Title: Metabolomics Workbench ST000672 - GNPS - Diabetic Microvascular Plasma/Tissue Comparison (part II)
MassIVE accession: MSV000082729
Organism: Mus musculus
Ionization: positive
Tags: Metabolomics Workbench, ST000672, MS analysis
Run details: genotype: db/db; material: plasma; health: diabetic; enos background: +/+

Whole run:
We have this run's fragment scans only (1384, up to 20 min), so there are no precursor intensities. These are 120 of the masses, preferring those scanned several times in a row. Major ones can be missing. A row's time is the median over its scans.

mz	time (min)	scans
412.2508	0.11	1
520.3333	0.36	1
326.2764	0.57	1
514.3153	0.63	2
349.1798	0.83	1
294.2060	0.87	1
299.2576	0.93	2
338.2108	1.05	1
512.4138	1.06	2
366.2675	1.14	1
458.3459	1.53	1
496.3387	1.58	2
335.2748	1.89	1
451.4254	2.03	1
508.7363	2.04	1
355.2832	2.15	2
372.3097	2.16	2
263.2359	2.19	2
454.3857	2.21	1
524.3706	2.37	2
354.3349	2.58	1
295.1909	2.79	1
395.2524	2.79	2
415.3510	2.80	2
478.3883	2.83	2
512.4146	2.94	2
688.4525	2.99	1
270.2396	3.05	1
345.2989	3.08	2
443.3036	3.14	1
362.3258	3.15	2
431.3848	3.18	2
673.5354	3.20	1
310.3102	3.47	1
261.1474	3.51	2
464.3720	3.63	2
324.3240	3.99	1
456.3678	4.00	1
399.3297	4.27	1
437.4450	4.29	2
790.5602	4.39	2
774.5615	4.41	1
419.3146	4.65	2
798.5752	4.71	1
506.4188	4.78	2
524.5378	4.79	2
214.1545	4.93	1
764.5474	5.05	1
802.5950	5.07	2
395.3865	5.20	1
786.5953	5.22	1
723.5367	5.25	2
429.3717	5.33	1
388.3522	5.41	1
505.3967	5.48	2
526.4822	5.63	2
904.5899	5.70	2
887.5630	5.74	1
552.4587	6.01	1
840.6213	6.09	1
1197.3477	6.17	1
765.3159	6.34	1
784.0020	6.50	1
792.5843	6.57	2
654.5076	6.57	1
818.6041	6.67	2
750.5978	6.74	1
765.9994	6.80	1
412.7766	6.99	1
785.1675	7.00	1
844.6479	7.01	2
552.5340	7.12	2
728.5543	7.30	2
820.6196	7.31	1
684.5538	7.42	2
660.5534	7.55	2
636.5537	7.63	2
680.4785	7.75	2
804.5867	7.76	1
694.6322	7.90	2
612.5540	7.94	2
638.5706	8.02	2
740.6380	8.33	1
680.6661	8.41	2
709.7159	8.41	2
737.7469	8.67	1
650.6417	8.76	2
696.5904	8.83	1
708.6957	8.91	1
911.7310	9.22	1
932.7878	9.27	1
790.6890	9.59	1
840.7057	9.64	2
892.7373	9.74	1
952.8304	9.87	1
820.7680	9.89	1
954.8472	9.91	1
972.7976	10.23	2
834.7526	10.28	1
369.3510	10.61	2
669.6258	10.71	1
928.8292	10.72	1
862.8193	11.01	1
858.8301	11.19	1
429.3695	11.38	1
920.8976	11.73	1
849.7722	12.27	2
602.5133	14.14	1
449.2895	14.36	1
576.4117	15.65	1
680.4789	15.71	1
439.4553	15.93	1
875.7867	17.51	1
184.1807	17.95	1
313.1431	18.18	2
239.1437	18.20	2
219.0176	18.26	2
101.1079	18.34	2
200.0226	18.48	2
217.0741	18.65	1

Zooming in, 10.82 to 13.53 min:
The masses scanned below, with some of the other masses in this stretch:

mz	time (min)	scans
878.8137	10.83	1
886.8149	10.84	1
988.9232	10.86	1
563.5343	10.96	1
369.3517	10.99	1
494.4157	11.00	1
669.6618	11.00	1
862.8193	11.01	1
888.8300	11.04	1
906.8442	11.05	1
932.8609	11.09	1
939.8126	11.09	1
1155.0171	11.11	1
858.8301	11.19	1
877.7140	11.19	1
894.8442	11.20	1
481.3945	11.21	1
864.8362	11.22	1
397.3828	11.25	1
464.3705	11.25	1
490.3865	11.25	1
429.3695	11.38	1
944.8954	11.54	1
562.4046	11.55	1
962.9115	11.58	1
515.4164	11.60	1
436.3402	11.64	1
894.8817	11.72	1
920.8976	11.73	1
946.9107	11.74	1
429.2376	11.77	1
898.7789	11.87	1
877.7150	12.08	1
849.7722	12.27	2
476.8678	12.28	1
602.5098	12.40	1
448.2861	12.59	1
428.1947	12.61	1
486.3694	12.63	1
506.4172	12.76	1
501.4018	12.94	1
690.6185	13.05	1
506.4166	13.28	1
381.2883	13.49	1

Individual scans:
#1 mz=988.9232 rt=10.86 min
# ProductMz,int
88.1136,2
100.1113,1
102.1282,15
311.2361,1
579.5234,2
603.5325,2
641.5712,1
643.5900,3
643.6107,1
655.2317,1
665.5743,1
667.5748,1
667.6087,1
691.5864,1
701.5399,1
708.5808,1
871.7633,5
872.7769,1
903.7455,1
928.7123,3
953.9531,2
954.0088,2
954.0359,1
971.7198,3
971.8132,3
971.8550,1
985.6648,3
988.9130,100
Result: Best ion formula, uncertain: C63H122NO6+.

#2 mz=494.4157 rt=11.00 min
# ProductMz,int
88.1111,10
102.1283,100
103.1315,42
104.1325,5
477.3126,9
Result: By mass alone: 102.1283 C6H16N+, 88.1111 C5H14N+. No formula scored well. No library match.

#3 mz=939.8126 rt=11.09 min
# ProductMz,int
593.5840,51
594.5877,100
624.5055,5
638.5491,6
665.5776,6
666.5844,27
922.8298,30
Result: Best ion formula, uncertain: C59H107N2O6+. This ion alone may not settle the call.
Assigned peaks: 593.5840 C39H77O3+; 594.5877 C41H74N2+•; 638.5491 C42H72NO3+; 666.5844 C44H76NO3+

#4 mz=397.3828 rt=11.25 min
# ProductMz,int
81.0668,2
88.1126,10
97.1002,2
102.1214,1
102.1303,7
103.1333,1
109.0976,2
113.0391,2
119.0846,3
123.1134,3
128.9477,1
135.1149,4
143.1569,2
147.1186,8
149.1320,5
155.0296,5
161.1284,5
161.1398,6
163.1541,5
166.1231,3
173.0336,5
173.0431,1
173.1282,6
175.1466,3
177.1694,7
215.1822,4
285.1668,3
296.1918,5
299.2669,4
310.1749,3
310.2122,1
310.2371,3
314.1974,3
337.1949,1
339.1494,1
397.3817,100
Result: By mass alone: 161.1398 C6H17N4O+, 149.1320 C11H17+, 113.0391 C9H5+, 97.1002 C7H13+, 88.1126 C5H14N+. No formula scored well. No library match.

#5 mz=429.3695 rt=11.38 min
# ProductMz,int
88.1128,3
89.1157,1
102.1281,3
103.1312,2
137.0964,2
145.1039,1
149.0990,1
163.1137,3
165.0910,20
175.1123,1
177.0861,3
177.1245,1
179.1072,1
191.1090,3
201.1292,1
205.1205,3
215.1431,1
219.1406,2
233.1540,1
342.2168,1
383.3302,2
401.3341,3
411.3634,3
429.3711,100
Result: Best ion formula, uncertain: C29H49O2+. A better scan would help confirm this.

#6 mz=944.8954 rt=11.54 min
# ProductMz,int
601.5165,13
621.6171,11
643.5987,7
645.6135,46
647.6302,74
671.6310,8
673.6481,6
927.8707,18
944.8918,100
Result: Mass differences fit NH3 to 927.8707. No formula scored well. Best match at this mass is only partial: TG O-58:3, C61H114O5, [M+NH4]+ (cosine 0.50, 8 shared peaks).

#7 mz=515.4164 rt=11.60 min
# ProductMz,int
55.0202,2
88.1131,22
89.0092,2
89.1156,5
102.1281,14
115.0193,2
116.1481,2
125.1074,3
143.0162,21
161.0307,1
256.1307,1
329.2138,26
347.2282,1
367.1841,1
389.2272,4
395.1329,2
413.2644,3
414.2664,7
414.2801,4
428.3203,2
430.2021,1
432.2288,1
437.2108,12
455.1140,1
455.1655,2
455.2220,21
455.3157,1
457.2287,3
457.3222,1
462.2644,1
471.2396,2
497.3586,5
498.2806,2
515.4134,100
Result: By mass alone: 125.1074 C7H13N2+, 102.1281 C6H16N+, 88.1131 C5H14N+. No formula scored well. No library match.

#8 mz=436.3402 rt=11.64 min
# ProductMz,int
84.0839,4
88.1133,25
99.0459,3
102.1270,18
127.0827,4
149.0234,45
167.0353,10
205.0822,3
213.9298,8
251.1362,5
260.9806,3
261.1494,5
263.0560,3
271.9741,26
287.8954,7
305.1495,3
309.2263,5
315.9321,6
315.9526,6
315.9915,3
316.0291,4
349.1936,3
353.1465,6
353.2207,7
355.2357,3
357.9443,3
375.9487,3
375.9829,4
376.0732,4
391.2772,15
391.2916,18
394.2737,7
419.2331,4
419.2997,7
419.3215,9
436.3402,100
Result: Best ion formula, uncertain: C26H46NO4+.

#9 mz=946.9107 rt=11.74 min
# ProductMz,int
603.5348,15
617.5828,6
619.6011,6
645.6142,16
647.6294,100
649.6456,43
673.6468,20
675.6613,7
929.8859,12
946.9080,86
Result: Mass differences fit NH3 to 929.8859. No formula scored well. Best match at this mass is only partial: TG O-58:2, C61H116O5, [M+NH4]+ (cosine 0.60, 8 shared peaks). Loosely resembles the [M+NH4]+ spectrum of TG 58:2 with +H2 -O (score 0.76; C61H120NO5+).

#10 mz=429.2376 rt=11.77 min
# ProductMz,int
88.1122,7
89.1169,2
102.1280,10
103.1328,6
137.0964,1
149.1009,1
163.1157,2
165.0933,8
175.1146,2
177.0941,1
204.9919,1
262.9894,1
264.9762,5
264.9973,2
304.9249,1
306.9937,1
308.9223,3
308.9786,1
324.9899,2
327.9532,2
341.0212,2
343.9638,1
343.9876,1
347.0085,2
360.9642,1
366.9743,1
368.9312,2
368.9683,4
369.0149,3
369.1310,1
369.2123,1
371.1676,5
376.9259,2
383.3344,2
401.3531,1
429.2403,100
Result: Best ion formula, uncertain: C24H33N2O5+.

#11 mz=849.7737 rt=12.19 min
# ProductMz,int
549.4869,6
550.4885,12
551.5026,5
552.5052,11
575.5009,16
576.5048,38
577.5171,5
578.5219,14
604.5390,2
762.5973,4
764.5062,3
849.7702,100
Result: Best ion formula, uncertain: C53H102NO6+. What was isolated is the M+1 isotope of that ion.

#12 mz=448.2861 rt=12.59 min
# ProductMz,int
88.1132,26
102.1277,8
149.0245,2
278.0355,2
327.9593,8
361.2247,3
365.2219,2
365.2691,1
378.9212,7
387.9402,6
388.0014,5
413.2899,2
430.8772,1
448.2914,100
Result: By mass alone: 102.1277 C6H16N+, 88.1132 C5H14N+. No formula scored well. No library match.

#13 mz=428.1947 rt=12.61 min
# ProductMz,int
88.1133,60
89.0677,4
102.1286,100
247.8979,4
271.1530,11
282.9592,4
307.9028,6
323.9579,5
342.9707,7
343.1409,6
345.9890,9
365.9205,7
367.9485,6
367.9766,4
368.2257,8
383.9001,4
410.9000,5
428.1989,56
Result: By mass alone: 102.1286 C6H16N+, 88.1133 C5H14N+. No formula scored well. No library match.

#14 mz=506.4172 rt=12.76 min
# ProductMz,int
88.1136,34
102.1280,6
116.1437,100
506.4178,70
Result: By mass alone: 116.1437 C7H18N+, 102.1280 C6H16N+. No formula scored well. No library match.

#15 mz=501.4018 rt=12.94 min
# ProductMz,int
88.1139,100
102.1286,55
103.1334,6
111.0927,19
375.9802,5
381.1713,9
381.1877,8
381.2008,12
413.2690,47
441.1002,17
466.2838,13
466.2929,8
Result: By mass alone: 111.0927 C6H11N2+, 102.1286 C6H16N+. No formula scored well. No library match.

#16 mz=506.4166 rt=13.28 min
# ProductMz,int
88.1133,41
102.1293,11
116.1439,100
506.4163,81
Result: By mass alone: 116.1439 C7H18N+, 88.1133 C5H14N+. Formula candidates: C31H56NO4+, score 0.29. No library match.

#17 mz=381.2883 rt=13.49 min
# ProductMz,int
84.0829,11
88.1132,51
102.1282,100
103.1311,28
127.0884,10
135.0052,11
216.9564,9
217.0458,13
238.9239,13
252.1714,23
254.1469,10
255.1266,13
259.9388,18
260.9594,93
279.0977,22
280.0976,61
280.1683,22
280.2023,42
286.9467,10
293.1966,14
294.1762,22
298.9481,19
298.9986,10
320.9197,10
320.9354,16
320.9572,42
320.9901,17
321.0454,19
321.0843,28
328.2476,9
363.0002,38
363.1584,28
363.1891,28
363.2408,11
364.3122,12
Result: By mass alone: 102.1282 C6H16N+, 88.1132 C5H14N+. No formula scored well. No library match.

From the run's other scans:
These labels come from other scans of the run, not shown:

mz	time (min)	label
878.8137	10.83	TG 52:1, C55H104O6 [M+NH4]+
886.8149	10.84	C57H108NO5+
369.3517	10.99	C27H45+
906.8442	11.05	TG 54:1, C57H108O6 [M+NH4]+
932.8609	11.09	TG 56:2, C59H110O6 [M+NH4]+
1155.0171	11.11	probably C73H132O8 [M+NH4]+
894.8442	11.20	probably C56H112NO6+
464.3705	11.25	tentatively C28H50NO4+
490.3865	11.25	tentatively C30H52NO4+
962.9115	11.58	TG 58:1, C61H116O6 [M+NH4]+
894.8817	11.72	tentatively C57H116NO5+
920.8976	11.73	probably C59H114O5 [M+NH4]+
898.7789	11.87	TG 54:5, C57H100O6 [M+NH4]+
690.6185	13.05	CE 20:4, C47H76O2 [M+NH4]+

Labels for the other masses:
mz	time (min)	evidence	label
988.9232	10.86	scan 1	tentatively C63H122NO6+
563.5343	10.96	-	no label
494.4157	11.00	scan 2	no label
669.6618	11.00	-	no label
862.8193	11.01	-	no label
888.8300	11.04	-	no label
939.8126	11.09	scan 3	tentatively C59H107N2O6+
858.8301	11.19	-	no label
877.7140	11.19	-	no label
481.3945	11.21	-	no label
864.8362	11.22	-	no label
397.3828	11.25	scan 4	no label
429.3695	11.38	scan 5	tentatively C29H49O2+
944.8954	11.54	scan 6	no label
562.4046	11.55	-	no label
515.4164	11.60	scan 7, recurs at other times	no label (perhaps background, or a peak's tail)
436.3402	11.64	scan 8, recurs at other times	tentatively C26H46NO4+ (perhaps background, or a peak's tail)
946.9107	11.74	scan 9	no label
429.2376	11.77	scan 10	tentatively C24H33N2O5+
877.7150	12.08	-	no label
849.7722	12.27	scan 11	perhaps an isotope peak of C53H102NO6+
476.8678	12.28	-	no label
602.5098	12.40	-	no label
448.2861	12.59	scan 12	no label
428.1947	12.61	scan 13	no label
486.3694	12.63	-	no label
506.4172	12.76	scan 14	no label
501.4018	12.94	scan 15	no label
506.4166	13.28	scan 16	no label
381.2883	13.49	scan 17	no label